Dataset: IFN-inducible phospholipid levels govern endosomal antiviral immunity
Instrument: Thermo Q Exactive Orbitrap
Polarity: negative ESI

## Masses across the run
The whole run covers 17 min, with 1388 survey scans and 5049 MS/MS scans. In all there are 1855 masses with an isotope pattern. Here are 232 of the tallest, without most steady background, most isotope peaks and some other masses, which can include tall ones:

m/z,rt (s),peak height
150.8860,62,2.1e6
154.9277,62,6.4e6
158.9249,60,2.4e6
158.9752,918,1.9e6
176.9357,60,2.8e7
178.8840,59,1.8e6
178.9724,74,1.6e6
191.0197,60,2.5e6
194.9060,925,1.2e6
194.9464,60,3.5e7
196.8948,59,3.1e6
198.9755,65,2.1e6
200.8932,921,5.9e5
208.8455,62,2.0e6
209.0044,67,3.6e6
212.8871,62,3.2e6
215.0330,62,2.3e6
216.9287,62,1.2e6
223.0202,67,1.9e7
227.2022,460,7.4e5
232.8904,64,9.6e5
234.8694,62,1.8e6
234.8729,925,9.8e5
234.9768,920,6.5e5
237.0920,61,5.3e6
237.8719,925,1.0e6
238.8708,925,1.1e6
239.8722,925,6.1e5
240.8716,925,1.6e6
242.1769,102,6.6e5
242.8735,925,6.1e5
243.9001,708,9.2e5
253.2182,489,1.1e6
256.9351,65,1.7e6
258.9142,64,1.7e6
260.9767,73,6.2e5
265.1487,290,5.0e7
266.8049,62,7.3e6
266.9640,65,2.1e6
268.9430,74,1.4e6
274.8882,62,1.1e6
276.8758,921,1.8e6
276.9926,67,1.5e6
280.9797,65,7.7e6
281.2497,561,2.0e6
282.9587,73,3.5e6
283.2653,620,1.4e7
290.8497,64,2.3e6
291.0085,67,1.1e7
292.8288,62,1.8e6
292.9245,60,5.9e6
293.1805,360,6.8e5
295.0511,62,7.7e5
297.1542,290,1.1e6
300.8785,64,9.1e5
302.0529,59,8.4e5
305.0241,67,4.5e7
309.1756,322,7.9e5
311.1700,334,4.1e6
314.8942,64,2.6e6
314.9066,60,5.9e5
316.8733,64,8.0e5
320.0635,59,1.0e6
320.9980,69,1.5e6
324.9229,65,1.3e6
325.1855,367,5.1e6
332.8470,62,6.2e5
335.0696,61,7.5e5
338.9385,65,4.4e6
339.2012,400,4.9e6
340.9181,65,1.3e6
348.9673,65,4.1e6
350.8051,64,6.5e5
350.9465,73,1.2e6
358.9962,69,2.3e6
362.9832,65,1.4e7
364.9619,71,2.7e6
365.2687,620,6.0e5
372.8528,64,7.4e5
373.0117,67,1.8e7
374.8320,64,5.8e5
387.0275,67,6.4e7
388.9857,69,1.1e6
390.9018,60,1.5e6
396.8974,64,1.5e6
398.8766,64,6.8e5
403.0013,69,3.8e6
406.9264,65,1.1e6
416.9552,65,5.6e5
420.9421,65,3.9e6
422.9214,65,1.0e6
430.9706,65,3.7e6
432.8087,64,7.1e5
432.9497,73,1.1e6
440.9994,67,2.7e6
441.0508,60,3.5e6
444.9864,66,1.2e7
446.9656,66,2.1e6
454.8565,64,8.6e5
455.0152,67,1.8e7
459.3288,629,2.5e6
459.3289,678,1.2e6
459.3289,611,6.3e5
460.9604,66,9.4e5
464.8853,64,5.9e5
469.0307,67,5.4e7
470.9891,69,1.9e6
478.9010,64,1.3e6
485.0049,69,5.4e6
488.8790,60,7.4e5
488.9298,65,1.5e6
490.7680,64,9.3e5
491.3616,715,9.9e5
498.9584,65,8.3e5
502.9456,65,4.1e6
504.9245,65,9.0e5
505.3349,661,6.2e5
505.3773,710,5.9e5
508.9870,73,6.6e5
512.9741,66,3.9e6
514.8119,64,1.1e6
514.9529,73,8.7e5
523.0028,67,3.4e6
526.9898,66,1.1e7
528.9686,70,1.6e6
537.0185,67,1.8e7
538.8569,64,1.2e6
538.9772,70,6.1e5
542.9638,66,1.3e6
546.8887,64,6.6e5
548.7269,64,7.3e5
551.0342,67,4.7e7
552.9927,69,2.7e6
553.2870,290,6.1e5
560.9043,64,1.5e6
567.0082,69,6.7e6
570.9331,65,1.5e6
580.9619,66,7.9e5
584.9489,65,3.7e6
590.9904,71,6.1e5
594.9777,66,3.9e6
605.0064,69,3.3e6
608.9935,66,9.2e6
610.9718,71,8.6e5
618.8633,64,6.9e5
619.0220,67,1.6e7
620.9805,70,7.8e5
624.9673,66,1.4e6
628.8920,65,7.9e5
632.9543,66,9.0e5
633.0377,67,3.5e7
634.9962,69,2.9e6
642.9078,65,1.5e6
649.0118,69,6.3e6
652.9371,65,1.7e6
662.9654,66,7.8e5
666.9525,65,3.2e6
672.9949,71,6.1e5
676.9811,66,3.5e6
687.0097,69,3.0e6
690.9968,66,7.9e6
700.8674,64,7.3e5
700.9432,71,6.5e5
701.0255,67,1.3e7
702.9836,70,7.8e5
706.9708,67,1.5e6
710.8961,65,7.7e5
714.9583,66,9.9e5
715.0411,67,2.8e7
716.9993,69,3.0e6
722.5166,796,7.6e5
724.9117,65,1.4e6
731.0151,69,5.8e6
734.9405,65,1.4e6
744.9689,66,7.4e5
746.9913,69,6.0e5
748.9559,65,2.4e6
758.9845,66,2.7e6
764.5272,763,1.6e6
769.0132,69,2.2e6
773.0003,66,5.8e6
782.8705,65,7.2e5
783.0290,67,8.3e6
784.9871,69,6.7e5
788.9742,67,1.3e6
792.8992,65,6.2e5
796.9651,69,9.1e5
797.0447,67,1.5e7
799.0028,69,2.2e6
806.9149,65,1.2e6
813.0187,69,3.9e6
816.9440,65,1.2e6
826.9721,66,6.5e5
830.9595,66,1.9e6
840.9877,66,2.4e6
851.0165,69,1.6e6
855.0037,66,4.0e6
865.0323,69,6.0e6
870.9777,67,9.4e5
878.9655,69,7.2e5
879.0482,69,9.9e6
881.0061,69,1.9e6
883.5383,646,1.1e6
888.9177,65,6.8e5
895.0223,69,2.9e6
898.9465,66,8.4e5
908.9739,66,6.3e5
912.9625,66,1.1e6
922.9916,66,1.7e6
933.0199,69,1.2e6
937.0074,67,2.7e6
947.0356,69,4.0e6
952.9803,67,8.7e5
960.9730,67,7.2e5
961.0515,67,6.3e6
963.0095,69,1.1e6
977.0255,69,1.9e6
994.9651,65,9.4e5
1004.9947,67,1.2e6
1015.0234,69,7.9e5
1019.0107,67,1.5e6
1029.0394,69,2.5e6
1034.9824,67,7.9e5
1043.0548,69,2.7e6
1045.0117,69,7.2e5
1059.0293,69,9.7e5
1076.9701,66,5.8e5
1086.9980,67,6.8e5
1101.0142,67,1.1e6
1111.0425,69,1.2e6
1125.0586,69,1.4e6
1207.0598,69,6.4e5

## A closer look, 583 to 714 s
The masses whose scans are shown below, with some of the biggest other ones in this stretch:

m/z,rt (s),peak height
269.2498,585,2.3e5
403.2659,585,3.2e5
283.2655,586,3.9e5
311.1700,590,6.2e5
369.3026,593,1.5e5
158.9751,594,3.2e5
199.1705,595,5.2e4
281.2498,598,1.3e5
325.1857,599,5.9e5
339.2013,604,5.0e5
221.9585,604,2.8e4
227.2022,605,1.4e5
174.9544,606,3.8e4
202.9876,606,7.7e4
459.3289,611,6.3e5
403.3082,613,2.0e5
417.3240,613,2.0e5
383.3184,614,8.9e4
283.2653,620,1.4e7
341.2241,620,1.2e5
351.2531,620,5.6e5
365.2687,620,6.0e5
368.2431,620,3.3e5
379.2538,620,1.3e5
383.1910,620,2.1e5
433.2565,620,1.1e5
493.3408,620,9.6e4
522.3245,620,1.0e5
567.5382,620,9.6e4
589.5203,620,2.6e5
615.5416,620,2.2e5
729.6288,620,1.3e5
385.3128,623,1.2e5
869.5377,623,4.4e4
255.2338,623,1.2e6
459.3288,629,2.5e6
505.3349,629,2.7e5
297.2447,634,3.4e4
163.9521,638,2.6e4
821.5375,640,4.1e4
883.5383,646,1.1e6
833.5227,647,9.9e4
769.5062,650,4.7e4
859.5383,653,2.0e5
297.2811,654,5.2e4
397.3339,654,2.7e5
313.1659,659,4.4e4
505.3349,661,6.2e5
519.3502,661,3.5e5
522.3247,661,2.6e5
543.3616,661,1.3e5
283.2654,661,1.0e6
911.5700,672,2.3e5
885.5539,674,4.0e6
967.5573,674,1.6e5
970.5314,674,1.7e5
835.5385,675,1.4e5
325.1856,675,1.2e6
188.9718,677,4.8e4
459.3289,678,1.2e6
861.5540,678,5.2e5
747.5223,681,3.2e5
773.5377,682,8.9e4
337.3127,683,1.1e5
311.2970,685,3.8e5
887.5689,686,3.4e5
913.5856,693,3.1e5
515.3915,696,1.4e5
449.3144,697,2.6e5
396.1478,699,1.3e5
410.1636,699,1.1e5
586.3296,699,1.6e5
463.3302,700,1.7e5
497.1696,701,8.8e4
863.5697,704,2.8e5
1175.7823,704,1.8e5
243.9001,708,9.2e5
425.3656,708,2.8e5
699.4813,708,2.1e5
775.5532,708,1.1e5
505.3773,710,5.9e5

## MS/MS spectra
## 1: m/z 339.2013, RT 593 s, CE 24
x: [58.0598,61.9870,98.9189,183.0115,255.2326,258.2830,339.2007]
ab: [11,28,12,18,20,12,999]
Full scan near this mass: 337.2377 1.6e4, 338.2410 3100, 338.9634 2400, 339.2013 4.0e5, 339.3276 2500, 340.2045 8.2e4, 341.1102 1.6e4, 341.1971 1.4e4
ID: Ion formula probably C19H31O3S-. This scan alone may not settle the call.

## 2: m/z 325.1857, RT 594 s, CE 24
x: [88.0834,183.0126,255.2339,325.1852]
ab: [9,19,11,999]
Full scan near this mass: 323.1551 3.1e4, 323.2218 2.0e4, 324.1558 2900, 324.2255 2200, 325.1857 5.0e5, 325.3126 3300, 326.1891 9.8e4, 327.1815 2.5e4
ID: Ion formula C18H29O3S-; adduct and structure open. This scan alone may not settle the call.

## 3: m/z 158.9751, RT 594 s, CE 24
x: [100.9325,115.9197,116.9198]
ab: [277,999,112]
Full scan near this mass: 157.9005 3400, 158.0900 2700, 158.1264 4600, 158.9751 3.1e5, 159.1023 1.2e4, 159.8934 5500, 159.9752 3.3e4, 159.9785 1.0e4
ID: Reads as inorganic or metal-containing ion.

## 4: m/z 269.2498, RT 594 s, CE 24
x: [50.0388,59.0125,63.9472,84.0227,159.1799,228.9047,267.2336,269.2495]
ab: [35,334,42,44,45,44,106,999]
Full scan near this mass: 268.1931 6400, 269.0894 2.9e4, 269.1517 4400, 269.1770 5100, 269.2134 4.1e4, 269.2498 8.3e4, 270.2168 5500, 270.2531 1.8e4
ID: Ion formula probably C17H33O2-.

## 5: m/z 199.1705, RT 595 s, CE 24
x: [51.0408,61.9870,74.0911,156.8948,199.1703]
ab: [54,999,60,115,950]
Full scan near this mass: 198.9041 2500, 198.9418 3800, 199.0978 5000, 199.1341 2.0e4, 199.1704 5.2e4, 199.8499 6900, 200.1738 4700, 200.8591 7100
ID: Reads as inorganic or metal-containing ion. This scan alone may not settle the call.

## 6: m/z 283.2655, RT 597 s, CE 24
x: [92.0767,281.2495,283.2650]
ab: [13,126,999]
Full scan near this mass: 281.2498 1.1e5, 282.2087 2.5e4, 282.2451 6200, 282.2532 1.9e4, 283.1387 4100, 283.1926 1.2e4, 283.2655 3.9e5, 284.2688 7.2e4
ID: Ion C18H35O2-, likely [M-H]- of C18H36O2; structure open.

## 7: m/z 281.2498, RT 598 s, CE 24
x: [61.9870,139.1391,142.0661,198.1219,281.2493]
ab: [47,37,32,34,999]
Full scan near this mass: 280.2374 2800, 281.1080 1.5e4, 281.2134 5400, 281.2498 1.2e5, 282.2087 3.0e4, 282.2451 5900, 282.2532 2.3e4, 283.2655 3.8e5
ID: Ion formula probably C18H33O2-.

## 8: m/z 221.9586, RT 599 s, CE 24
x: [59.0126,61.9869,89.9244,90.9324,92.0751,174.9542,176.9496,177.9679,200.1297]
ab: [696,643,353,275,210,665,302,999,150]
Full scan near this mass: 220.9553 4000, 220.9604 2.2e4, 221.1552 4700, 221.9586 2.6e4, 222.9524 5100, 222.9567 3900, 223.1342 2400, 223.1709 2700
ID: Reads as inorganic or metal-containing ion.

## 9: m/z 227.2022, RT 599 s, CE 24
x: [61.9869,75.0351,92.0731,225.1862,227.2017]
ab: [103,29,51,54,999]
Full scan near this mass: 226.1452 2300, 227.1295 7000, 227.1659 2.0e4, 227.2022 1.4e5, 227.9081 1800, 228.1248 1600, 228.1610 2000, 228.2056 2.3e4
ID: Ion formula probably C14H27O2-. This scan alone may not settle the call.

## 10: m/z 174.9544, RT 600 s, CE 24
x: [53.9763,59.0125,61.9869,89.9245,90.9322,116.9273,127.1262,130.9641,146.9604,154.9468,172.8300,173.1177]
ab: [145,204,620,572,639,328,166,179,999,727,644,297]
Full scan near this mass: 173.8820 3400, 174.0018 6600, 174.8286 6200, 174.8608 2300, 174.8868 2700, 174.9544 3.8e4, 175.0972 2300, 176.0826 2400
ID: Reads as inorganic or metal-containing ion.

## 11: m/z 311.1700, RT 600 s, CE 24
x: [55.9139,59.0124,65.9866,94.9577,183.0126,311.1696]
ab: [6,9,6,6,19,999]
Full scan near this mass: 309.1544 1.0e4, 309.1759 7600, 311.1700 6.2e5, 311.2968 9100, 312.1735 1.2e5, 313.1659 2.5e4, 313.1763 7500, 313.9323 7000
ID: Ion formula probably C17H27O3S-.

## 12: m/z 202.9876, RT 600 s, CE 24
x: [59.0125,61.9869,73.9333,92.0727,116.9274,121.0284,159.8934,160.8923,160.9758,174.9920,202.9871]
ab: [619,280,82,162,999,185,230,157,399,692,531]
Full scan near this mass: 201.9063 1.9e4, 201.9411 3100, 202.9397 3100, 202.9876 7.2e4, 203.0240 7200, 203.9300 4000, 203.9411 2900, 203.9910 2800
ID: Mass differences fit CO to 174.9920, C2H2O to 160.9758. No confident formula. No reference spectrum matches.

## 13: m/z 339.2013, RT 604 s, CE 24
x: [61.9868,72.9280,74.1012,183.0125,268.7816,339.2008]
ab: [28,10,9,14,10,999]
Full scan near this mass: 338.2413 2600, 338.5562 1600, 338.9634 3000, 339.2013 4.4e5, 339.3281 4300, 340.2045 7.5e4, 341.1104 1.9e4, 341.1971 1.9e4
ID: Ion formula probably C19H31O3S-. This scan alone may not settle the call.

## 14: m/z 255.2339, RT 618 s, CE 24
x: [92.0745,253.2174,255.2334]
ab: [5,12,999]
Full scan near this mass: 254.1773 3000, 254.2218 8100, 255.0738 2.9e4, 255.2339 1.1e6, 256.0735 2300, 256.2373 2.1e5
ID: Ion C16H31O2-, likely [M-H]- of C16H32O2; structure open.

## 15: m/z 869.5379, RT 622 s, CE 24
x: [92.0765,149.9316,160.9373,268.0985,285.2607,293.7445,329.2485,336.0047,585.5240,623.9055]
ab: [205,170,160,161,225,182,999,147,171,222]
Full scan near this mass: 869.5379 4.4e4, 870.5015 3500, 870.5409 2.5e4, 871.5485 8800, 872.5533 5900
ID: Ion formula probably C50H78O10P-.
Peaks: 585.5240: C39H69O3-; 336.0047: C14H9O8P-•; 329.2485: C22H33O2-

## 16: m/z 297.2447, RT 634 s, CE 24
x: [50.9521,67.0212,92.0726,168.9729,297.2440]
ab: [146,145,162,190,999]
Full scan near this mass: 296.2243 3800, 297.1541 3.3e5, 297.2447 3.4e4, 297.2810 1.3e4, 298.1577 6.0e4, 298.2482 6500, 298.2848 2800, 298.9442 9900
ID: Ion formula probably C18H33O3-. The spectrum may be mixed.

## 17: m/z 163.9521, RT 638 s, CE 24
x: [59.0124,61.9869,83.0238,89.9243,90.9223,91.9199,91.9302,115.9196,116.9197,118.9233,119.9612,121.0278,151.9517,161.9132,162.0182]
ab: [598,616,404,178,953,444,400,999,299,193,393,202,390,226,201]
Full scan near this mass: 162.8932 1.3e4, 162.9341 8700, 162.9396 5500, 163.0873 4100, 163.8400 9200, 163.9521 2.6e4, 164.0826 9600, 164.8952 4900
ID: Reads as inorganic or metal-containing ion.

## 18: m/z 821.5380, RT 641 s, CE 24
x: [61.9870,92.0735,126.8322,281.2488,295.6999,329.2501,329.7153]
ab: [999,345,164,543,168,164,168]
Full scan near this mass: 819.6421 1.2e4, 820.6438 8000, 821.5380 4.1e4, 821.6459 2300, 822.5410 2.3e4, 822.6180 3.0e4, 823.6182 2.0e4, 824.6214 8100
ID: Ion formula probably C46H78O10P-. Some main peaks are unassigned, so the spectrum may be mixed.

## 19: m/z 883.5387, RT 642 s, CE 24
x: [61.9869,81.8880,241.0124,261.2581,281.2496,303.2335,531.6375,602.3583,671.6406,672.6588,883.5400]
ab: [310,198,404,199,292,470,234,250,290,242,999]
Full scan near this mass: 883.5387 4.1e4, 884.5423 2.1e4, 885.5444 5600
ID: Lipid: PI 18:1_20:4 (C47H81O13P, [M-H]-).
Peaks: 883.5400: C47H80O13P- (precursor); 602.3583: C31H55O9P-•; 303.2335: C20H31O2-; 281.2496: C18H33O2-; 261.2581: C19H33-; 241.0124: C6H10O8P-

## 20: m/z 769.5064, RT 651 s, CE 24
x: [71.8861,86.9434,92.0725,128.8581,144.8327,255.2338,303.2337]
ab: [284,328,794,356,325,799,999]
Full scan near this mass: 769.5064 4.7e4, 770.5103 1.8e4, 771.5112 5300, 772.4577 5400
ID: Ion formula probably C42H74O10P-.

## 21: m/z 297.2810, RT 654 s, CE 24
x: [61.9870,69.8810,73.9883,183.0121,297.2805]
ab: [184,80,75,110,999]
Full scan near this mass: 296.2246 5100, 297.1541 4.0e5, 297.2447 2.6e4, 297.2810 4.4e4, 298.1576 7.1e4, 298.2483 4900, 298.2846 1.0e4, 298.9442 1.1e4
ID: Ion formula probably C19H37O2-. The spectrum may be mixed.

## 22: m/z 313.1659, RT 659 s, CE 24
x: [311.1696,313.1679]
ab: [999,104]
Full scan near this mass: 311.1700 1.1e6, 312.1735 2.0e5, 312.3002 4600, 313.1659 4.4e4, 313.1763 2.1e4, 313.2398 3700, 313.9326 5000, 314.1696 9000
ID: Ion formula probably C17H27O3S-. What was isolated is the M+2 isotope of that ion.

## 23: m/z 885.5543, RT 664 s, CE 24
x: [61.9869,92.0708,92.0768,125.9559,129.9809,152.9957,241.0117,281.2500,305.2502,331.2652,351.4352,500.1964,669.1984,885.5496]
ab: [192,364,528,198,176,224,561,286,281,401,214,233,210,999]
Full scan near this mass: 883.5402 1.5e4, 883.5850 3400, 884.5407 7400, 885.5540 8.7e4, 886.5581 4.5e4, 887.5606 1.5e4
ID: Fragments are those of a phosphatidylinositol. Mass fits PI 18:1_20:3, C47H83O13P, as [M-H]-.
Peaks: 885.5496: C47H82O13P- (precursor); 331.2652: C22H35O2-; 241.0117: C6H10O8P-; 152.9957: C3H6O5P-

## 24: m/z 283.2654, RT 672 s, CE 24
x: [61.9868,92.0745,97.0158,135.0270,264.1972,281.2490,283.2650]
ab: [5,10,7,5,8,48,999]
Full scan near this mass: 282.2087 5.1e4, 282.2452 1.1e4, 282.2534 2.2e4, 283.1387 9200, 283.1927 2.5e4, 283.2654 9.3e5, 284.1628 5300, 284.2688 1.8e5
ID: Ion formula C18H35O2-; adduct and structure open. Possibly formed in the source.

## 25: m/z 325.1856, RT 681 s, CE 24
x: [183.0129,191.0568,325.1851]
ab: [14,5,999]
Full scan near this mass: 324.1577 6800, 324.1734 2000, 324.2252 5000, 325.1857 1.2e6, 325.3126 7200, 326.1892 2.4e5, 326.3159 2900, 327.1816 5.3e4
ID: Ion C18H29O3S-, likely [M-H]- of C18H30O3S; structure open. Likely class: Benzene and substituted derivatives. This scan alone may not settle the call.
Peaks: 325.1851: C18H29O3S- (precursor); 183.0129: C8H7O3S-
Structure candidates for C18H30O3S [M-H]-, most likely first: Dodecylbenzenesulfonic acid, CCCCCCCCCCCCc1ccc(S(=O)(=O)O)cc1 (0.21); 4-dodecan-3-ylbenzenesulfonic acid, CCCCCCCCCC(CC)c1ccc(S(=O)(=O)O)cc1 (0.09); 2-dodecylbenzenesulfonic acid, CCCCCCCCCCCCc1ccccc1S(=O)(=O)O (0.09); 3-dodecylbenzenesulfonic acid, CCCCCCCCCCCCc1cccc(S(=O)(=O)O)c1 (0.06); 4-dodecan-2-ylbenzenesulfonic acid, CCCCCCCCCCC(C)c1ccc(S(=O)(=O)O)cc1 (0.05); none of these (0.50)

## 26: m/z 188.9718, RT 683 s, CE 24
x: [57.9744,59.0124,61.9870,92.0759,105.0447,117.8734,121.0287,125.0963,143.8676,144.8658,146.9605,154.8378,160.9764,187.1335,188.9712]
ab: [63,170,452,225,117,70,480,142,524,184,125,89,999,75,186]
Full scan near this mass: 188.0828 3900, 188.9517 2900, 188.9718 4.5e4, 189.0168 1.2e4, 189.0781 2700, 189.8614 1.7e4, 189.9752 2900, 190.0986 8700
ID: Mass differences fit CO to 160.9764, C2H2O to 146.9605. No confident formula. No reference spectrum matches.

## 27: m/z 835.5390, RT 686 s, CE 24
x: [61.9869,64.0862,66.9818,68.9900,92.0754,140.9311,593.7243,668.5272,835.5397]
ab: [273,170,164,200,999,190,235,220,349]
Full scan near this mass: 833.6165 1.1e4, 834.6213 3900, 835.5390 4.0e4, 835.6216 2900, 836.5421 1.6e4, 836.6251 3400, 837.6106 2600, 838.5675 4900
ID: Ion formula C43H80O13P-; adduct and structure open. This scan alone may not settle the call.

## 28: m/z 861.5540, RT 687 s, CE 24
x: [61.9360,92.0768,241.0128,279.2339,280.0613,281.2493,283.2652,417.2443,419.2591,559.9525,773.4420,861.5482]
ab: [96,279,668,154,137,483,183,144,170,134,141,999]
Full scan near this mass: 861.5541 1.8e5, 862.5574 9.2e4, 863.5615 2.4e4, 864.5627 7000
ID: PI 18:1_18:1, C45H83O13P, [M-H]-; phosphatidylinositol by its class-specific fragments.
Peaks: 861.5482: C45H82O13P- (precursor); 419.2591: C28H35O3-; 417.2443: C28H33O3-; 283.2652: C18H35O2-; 281.2493: C18H33O2-; 279.2339: C18H31O2-; 241.0128: C6H10O8P-

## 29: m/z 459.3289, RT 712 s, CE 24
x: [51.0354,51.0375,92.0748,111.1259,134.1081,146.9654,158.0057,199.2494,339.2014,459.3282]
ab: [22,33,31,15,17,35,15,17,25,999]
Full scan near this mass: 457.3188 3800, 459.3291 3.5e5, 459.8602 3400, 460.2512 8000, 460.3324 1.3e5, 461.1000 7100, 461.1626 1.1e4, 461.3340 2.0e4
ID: Ion formula probably C32H43O2-. Possibly formed in the source.

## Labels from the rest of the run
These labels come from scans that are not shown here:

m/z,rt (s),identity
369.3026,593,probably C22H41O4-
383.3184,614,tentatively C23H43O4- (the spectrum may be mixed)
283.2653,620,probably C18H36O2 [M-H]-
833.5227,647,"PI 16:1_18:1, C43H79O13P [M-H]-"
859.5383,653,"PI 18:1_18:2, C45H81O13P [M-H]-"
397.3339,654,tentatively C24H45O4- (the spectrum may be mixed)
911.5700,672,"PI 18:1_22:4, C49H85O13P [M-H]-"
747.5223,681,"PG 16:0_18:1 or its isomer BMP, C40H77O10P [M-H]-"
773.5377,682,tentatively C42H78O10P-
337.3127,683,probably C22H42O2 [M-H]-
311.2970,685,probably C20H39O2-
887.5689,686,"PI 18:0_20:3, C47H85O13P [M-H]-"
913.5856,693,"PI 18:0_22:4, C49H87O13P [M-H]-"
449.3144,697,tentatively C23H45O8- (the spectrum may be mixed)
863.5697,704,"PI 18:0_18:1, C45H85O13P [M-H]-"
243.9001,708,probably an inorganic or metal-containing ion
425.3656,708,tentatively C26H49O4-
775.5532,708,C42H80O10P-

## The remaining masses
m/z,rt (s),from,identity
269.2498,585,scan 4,tentatively C17H33O2-
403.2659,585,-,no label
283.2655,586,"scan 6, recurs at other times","probably C18H36O2 [M-H]- (perhaps background, or a peak's tail)"
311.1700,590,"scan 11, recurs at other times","tentatively C17H27O3S- (perhaps background, or a peak's tail)"
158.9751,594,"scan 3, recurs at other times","probably an inorganic or metal-containing ion (perhaps background, or a peak's tail)"
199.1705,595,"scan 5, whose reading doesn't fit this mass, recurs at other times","no label (perhaps background, or a peak's tail)"
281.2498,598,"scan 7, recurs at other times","tentatively C18H33O2- (perhaps background, or a peak's tail)"
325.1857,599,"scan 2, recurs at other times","probably C18H29O3S- (perhaps background, or a peak's tail)"
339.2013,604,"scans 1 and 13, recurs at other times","tentatively C19H31O3S- (perhaps background, or a peak's tail)"
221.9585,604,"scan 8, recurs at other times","probably an inorganic or metal-containing ion (perhaps background, or a peak's tail)"
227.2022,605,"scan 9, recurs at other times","tentatively C14H27O2- (perhaps background, or a peak's tail)"
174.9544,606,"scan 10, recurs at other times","probably an inorganic or metal-containing ion (perhaps background, or a peak's tail)"
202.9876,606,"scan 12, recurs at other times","no label (perhaps background, or a peak's tail)"
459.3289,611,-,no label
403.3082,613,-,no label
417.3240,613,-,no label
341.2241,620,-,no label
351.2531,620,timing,probably [M-H+HCOONa]- of the molecule that gives 283.2653 (C18H36O2)
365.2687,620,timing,probably [M-H+CH3COONa]- of the molecule that gives 283.2653 (C18H36O2)
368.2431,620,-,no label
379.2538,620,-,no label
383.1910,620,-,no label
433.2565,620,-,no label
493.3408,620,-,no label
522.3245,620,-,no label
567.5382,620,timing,probably [2M-H]- of the molecule that gives 283.2653 (C18H36O2)
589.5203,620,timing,probably [2M+Na-2H]- of the molecule that gives 283.2653 (C18H36O2)
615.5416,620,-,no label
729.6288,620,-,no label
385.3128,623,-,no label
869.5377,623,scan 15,tentatively C50H78O10P-
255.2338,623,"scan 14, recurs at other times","probably C16H32O2 [M-H]- (perhaps background, or a peak's tail)"
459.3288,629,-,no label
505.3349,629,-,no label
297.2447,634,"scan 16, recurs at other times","tentatively C18H33O3- (the spectrum may be mixed) (perhaps background, or a peak's tail)"
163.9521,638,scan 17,probably an inorganic or metal-containing ion
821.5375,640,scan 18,tentatively C46H78O10P- (the spectrum may be mixed)
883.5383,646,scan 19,"PI 18:1_20:4, C47H81O13P [M-H]-"
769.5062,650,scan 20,tentatively C42H74O10P-
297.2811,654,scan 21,tentatively C19H37O2- (the spectrum may be mixed)
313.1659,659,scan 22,perhaps an isotope peak of C17H27O3S-
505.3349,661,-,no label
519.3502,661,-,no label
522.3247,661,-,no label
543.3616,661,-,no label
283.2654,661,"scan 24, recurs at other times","probably C18H35O2- (perhaps background, or a peak's tail)"
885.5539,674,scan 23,"PI 18:1_20:3, C47H83O13P [M-H]-"
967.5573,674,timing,probably [M-H+CH3COONa]- of the molecule that gives 885.5539 (PI 18:1_20:3)
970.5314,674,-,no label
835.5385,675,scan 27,probably C43H80O13P-
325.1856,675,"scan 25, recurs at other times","probably C18H30O3S [M-H]- (perhaps background, or a peak's tail)"
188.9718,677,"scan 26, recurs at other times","no label (perhaps background, or a peak's tail)"
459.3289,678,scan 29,tentatively C32H43O2-
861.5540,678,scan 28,"PI 18:1_18:1, C45H83O13P [M-H]-"
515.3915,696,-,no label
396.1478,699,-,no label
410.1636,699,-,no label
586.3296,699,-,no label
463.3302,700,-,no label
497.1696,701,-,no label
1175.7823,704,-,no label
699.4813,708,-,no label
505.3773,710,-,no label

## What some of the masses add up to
- At 620 s, 5 masses probably come from one molecule, C18H36O2: 283.2653 [M-H]-, 351.2531 [M-H+HCOONa]-, 365.2687 [M-H+CH3COONa]-, 567.5382 [2M-H]- and 589.5203 [2M+Na-2H]-.
- At 674 s, 2 masses probably come from one molecule, PI 18:1_20:3 (C47H83O13P): 885.5539 [M-H]- and 967.5573 [M-H+CH3COONa]-.